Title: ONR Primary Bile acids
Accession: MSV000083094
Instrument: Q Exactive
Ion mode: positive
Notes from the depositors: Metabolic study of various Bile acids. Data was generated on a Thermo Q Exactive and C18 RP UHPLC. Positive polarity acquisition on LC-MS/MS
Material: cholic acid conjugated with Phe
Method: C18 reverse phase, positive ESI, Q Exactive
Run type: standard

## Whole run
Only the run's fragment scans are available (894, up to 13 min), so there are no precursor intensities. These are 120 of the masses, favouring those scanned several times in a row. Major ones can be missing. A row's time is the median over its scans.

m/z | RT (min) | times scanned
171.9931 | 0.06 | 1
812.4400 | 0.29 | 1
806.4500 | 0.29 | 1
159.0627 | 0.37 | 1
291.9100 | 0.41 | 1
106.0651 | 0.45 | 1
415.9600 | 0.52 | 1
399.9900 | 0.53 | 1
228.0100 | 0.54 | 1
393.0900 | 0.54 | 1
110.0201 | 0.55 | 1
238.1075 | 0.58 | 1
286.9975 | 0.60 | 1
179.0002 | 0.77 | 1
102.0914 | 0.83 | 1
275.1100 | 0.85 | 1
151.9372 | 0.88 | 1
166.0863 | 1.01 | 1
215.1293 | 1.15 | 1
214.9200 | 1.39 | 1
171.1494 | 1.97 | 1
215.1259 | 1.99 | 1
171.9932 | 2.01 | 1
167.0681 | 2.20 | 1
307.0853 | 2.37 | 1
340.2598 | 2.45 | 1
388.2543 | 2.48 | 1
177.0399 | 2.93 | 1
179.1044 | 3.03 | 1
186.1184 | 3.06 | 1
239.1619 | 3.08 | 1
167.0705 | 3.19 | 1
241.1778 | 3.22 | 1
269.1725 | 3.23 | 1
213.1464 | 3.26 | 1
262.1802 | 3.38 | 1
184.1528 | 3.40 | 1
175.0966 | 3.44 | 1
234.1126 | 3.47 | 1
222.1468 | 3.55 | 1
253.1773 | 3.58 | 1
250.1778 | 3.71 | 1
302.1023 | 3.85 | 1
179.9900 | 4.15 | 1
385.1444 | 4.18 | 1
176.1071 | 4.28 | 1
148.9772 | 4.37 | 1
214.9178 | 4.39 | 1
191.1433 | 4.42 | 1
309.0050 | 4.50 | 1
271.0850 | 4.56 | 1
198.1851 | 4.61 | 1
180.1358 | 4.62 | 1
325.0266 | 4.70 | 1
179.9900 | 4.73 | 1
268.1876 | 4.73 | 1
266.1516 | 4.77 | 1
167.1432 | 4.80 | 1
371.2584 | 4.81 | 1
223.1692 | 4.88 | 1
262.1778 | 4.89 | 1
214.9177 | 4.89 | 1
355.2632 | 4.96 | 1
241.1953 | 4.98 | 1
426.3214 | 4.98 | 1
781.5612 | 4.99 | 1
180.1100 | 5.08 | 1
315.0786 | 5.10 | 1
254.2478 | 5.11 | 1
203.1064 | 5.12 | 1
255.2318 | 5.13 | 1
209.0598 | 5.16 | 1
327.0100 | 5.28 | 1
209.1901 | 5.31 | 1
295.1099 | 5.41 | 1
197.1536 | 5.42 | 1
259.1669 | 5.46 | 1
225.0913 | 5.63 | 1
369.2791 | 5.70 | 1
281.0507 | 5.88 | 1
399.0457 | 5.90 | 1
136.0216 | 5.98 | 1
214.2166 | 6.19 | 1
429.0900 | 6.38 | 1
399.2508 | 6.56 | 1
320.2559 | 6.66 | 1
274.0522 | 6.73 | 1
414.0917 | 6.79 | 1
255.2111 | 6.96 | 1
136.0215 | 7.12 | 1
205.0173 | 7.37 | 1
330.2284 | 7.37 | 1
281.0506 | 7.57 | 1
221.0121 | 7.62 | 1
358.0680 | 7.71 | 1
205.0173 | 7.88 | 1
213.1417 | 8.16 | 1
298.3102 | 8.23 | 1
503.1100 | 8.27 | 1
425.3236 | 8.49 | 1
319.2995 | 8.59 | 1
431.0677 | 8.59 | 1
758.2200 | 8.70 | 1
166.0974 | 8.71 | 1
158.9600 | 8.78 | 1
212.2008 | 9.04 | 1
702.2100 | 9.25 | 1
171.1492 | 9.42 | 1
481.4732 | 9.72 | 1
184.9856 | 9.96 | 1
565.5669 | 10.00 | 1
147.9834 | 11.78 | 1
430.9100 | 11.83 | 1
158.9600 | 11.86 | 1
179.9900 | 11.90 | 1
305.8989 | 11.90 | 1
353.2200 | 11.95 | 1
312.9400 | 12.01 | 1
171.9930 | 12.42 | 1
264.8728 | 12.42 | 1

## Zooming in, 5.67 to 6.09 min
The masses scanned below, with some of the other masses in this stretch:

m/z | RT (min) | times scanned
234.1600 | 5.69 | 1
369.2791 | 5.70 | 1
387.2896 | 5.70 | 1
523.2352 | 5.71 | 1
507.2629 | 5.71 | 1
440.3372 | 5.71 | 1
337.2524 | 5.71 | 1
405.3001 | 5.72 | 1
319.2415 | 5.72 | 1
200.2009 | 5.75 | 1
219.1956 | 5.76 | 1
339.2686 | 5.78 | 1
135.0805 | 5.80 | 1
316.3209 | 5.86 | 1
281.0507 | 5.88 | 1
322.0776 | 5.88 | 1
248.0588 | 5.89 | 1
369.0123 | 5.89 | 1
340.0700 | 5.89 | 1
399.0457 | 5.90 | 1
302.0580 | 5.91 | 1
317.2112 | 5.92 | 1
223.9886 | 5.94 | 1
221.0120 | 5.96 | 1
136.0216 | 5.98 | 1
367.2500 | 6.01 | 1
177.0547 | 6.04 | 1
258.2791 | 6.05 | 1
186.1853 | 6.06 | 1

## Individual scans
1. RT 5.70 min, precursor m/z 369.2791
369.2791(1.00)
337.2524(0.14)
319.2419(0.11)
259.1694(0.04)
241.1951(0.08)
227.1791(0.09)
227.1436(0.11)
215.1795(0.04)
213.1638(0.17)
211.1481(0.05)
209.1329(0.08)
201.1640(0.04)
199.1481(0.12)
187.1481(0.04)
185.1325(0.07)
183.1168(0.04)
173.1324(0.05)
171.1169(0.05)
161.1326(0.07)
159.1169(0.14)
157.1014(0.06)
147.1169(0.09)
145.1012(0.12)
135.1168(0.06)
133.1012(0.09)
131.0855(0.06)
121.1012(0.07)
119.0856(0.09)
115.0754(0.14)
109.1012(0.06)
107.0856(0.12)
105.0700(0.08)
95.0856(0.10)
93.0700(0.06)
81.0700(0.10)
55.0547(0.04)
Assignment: Composition C25H37O2+; not identified further. Confidence 1.00. Class: Steroids and steroid derivatives.
Fragment ions: 55.0547 C4H7+; 81.0700 C6H9+; 93.0700 C7H9+; 95.0856 C7H11+; 105.0700 C8H9+; 107.0856 C8H11+; 109.1012 C8H13+; 115.0754 C6H11O2+; 119.0856 C9H11+; 121.1012 C9H13+; 131.0855 C10H11+; 133.1012 C10H13+; 135.1168 C10H15+; 145.1012 C11H13+; 147.1169 C11H15+; 157.1014 C12H13+; 159.1169 C12H15+; 161.1326 C12H17+; 171.1169 C13H15+ (C12H22O2 lost); 173.1324 C13H17+ (C12H20O2 lost); 183.1168 C14H15+ (C11H22O2 lost); 185.1325 C14H17+ (C11H20O2 lost); 187.1481 C14H19+ (C11H18O2 lost); 199.1481 C15H19+ (C10H18O2 lost); 201.1640 C15H21+ (C10H16O2 lost); 209.1329 C16H17+ (C9H20O2 lost); 211.1481 C16H19+ (C9H18O2 lost); 213.1638 C16H21+ (C9H16O2 lost); 215.1795 C16H23+ (C9H14O2 lost); 227.1436 C16H19O+ (C9H18O lost); 227.1791 C17H23+ (C8H14O2 lost); 241.1951 C18H25+ (C7H12O2 lost); 259.1694 C17H23O2+ (C8H14 lost); 319.2419 C24H31+; 337.2524 C24H33O+ (CH4O lost); 369.2791 C25H37O2+ precursor

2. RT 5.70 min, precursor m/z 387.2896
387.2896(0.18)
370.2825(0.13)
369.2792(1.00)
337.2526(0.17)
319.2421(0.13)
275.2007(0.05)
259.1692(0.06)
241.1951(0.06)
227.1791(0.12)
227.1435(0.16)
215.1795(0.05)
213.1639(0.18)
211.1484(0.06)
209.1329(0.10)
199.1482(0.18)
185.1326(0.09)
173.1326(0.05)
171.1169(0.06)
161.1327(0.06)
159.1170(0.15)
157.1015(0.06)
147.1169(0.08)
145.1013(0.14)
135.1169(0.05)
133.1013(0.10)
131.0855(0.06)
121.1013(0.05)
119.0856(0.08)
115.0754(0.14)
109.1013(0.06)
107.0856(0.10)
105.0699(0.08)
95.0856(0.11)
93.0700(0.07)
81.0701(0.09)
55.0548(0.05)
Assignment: Composition C25H39O3+; not identified further. Confidence 1.00. Class: Steroids and steroid derivatives.
Fragment ions: 55.0548 C4H7+; 81.0701 C6H9+; 93.0700 C7H9+; 95.0856 C7H11+; 105.0699 C8H9+; 107.0856 C8H11+; 109.1013 C8H13+; 115.0754 C6H11O2+; 119.0856 C9H11+; 121.1013 C9H13+; 131.0855 C10H11+; 133.1013 C10H13+; 135.1169 C10H15+; 145.1013 C11H13+; 147.1169 C11H15+; 157.1015 C12H13+; 159.1170 C12H15+; 161.1327 C12H17+; 171.1169 C13H15+; 173.1326 C13H17+; 185.1326 C14H17+; 199.1482 C15H19+ (C10H20O3 lost); 209.1329 C16H17+; 211.1484 C16H19+ (C9H20O3 lost); 213.1639 C16H21+ (C9H18O3 lost); 215.1795 C16H23+ (C9H16O3 lost); 227.1435 C16H19O+ (C9H20O2 lost); 227.1791 C17H23+ (C8H16O3 lost); 241.1951 C18H25+ (C7H14O3 lost); 259.1692 C17H23O2+ (C8H16O lost); 275.2007 C18H27O2+ (C7H12O lost); 319.2421 C24H31+; 337.2526 C24H33O+; 369.2792 C25H37O2+ (H2O lost); 387.2896 C25H39O3+ precursor

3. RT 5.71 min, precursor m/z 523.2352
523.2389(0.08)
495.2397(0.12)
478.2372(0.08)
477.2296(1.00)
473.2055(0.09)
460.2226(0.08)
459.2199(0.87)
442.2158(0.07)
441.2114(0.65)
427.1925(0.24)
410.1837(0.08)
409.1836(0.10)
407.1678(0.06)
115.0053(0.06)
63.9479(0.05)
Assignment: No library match. No formula scored well. Precursor loses CO to 495.2397, CH2O2 to 477.2296, CH2O2 + H2O to 459.2199.

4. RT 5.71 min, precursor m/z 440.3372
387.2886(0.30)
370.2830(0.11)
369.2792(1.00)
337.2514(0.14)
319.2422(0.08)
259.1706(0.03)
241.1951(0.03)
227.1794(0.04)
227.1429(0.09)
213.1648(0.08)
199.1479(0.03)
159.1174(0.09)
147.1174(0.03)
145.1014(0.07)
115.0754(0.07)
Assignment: Cholic Acid, Methyl Ester, C25H42O5, [M+NH4]+, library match (level 2). SMILES C12(C)C(O)CC3C(C(O)CC4CC(O)CCC43C)C1CCC2C(C)CCC(=O)OC.
Fragment ions: 115.0754 C6H11O2+ (*C(C)CCC(=O)OC); 159.1174 C12H15+; 199.1479 C15H19+; 213.1648 C16H21+; 241.1951 C18H25+; 337.2514 C24H33O+; 369.2792 C25H37O2+; 387.2886 C25H39O3+ (2 H2O + NH3 lost)

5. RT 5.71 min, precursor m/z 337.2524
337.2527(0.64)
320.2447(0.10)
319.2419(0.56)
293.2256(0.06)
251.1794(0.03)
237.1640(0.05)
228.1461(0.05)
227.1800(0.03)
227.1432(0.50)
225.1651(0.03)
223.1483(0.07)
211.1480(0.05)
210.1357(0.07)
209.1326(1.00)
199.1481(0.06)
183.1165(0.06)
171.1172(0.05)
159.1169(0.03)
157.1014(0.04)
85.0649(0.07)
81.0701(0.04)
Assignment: Tentative composition C24H33O+. Confidence 0.84.
Fragment ions: 81.0701 C6H9+; 85.0649 C5H9O+; 171.1172 C13H15+ (C11H18O lost); 183.1165 C14H15+ (C10H18O lost); 199.1481 C15H19+ (C9H14O lost); 209.1326 C16H17+ (C8H16O lost); 211.1480 C16H19+ (C8H14O lost); 223.1483 C17H19+ (C7H14O lost); 227.1432 C16H19O+ (C8H14 lost); 237.1640 C18H21+ (C6H12O lost); 293.2256 C22H29+ (C2H4O lost); 319.2419 C24H31+ (H2O lost); 337.2527 C24H33O+ precursor

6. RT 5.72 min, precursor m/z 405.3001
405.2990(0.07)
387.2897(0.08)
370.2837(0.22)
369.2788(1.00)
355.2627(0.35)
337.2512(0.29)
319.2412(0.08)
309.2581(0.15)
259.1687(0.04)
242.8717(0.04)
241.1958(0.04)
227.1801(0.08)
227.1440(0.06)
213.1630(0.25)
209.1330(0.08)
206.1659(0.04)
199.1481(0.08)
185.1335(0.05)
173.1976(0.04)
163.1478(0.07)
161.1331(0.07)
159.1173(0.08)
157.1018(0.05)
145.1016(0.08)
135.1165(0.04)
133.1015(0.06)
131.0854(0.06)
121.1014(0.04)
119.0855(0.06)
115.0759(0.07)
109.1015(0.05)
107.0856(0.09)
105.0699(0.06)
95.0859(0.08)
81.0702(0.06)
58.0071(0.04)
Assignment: Elutes with scan 4, and together they fit one molecule, C25H42O5, as [M+NH4]+ there and [M+H-H2O]+ here. Tentatively Cholic Acid, Methyl Ester, COC(=O)CCC(C)C1CCC2C3C(O)CC4CC(O)CCC4(C)C3CC(O)C12C (C25H42O5, [M+H-H2O]+). Confidence 0.55.
Fragment ions: 81.0702 C6H9+; 95.0859 C7H11+; 105.0699 C8H9+; 107.0856 C8H11+; 109.1015 C8H13+; 115.0759 C6H11O2+; 119.0855 C9H11+; 121.1014 C9H13+; 131.0854 C10H11+; 133.1015 C10H13+; 135.1165 C10H15+; 145.1016 C11H13+; 157.1018 C12H13+; 159.1173 C12H15+; 161.1331 C12H17+; 163.1478 C12H19+; 185.1335 C14H17+; 199.1481 C15H19+; 209.1330 C16H17+; 213.1630 C16H21+ (C9H20O4 lost); 227.1801 C17H23+ (C8H18O4 lost); 241.1958 C18H25+ (C7H16O4 lost); 309.2581 C23H33+; 319.2412 C24H31+; 355.2627 C24H35O2+; 369.2788 C25H37O2+ (2 H2O lost); 387.2897 C25H39O3+ (H2O lost); 405.2990 C25H41O4+ precursor
Candidates, with the chance of each: Cholic Acid, Methyl Ester, COC(=O)CCC(C)C1CCC2C3C(O)CC4CC(O)CCC4(C)C3CC(O)C12C as [M+H-H2O]+: 0.55; COC(=O)CCC(C)C1CCC2C3C(O)CC4CC=CCC4(C)C3CC(O)C12C as [M+H]+: 0.09; COC(=O)CCC(C)C1CCC2C3CCC4CC(O)CCC4(C)C3C3OC3C12C as [M+H]+: 0.04; not listed: 0.32

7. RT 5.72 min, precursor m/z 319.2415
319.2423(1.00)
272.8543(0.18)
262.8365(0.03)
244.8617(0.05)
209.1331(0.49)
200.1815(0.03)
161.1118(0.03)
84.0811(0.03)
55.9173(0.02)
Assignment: Tentative composition C24H31+. Another ion of the same compound would help confirm this. Confidence 0.61.
Fragment ions: 209.1331 C16H17+ (C8H14 lost); 319.2423 C24H31+ precursor

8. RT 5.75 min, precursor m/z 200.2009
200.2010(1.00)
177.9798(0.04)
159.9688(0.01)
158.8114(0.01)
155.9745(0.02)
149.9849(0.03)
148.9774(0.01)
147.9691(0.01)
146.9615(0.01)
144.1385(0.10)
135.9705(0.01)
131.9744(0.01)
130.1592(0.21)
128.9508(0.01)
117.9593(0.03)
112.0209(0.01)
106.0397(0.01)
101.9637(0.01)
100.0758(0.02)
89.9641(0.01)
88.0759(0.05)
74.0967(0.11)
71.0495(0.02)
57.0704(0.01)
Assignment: Likely formula C12H25NO ([M+H]+, ion C12H26NO+). Confidence 0.94.
Fragment ions: 57.0704 C4H9+ (C8H17NO lost); 71.0495 C4H7O+ (C8H19N lost); 74.0967 C4H12N+ (C8H14O lost); 88.0759 C4H10NO+ (C8H16 lost); 100.0758 C5H10NO+ (C7H16 lost); 130.1592 C8H20N+ (C4H6O lost); 144.1385 C8H18NO+ (C4H8 lost); 200.2010 C12H26NO+ precursor
Candidates for C12H25NO [M+H]+, with the chance of each: N,N-dibutylbutanamide, CCCCN(CCCC)C(=O)CCC: 0.47; not listed: 0.53

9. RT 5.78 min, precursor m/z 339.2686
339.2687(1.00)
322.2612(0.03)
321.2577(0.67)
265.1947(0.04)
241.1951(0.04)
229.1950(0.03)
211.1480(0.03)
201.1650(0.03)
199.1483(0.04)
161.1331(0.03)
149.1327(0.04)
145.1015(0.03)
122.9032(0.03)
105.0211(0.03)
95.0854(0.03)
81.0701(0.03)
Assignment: Tentative composition C24H35O+. Confidence 0.59.
Fragment ions: 81.0701 C6H9+; 95.0854 C7H11+; 145.1015 C11H13+ (C13H22O lost); 149.1327 C11H17+ (C13H18O lost); 161.1331 C12H17+ (C12H18O lost); 199.1483 C15H19+ (C9H16O lost); 211.1480 C16H19+ (C8H16O lost); 229.1950 C17H25+ (C7H10O lost); 241.1951 C18H25+ (C6H10O lost); 265.1947 C20H25+ (C4H10O lost); 321.2577 C24H33+ (H2O lost); 339.2687 C24H35O+ precursor

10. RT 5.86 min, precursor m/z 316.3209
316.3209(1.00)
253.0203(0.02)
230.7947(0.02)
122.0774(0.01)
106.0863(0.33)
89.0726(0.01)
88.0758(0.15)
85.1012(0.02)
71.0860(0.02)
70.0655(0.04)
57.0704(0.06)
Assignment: Composition C19H42NO2+; not identified further. Confidence 1.00.
Fragment ions: 57.0704 C4H9+; 71.0860 C5H11+; 85.1012 C6H13+; 316.3209 C19H42NO2+ precursor

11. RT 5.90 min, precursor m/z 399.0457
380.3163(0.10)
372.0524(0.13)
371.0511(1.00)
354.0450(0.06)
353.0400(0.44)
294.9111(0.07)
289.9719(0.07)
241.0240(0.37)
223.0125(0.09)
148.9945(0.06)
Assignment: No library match. Candidate ion formulas, none certain: C10H15N4O11S+ 0.23. Precursor loses CO to 371.0511, CH2O2 to 353.0400.

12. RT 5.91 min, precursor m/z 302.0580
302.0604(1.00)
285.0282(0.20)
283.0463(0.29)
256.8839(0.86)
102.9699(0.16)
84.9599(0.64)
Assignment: Reads as inorganic or metal-containing ion. Confidence 0.65.

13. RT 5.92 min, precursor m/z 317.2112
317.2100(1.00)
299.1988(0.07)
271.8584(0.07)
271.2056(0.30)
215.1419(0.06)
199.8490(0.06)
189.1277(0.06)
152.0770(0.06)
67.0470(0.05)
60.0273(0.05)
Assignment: Composition C20H29O3+; not identified further.

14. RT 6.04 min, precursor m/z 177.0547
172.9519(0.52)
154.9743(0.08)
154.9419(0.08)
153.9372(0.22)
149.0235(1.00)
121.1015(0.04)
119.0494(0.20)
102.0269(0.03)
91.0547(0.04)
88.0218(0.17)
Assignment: Composition C10H9O3+; not identified further. Confidence 0.99.
Fragment ions: 119.0494 C8H7O+ (C2H2O2 lost); 149.0235 C8H5O3+ (C2H4 lost)
Candidates for C10H10O4 [M+H-H2O]+, with the chance of each: Monoethyl phthalate, CCOC(=O)c1ccccc1C(=O)O: 0.29; not listed: 0.71

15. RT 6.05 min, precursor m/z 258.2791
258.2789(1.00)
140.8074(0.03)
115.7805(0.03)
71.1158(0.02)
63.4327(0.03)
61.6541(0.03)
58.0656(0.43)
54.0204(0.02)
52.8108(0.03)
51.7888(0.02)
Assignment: Tentative composition C16H36NO+. A better scan would help confirm this. Confidence 0.90.
Fragment ions: 58.0656 C3H8N+; 258.2789 C16H36NO+ precursor

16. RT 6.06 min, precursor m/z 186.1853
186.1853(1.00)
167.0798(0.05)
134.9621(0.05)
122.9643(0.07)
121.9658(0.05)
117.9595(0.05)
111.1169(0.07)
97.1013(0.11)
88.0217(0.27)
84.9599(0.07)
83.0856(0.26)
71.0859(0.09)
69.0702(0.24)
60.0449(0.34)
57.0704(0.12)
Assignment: Likely formula C11H23NO ([M+H]+, ion C11H24NO+). Confidence 0.70.
Fragment ions: 57.0704 C4H9+ (C7H15NO lost); 60.0449 C2H6NO+ (C9H18 lost); 69.0702 C5H9+ (C6H15NO lost); 71.0859 C5H11+ (C6H13NO lost); 83.0856 C6H11+ (C5H13NO lost); 97.1013 C7H13+ (C4H11NO lost); 111.1169 C8H15+ (C3H9NO lost); 186.1853 C11H24NO+ precursor

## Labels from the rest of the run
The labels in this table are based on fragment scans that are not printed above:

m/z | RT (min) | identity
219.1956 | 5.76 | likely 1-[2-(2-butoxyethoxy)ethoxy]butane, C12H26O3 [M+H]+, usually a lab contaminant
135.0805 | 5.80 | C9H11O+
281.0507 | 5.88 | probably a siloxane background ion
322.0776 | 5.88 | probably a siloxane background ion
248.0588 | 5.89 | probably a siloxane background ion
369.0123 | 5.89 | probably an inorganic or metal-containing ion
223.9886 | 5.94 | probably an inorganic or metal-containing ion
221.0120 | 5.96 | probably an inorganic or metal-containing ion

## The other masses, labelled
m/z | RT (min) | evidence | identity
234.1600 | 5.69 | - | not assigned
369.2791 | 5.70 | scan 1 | C25H37O2+
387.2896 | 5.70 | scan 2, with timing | probably [M+H-2H2O]+ of the molecule that gives 440.3372 (putatively Cholic Acid, Methyl Ester)
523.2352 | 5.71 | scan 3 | not assigned
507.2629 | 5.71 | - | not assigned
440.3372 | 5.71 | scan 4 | putatively Cholic Acid, Methyl Ester, C25H42O5 [M+NH4]+
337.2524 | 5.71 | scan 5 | tentatively C24H33O+
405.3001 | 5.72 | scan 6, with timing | probably [M+H-H2O]+ of the molecule that gives 440.3372 (putatively Cholic Acid, Methyl Ester)
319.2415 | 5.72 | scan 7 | tentatively C24H31+
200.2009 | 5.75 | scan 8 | probably C12H25NO [M+H]+
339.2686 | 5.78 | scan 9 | tentatively C24H35O+
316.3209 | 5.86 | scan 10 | C19H42NO2+
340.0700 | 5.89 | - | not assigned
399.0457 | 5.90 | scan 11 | not assigned
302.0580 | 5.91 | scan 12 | probably an inorganic or metal-containing ion
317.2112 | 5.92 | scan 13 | probably C20H29O3+
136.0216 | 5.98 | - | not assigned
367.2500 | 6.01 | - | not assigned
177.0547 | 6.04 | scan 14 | C10H9O3+
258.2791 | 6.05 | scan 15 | tentatively C16H36NO+
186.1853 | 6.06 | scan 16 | probably C11H23NO [M+H]+

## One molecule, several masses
- At 5.71 min, 3 masses probably come from one molecule, putatively Cholic Acid, Methyl Ester (C25H42O5): 440.3372 [M+NH4]+, 405.3001 [M+H-H2O]+ and 387.2896 [M+H-2H2O]+.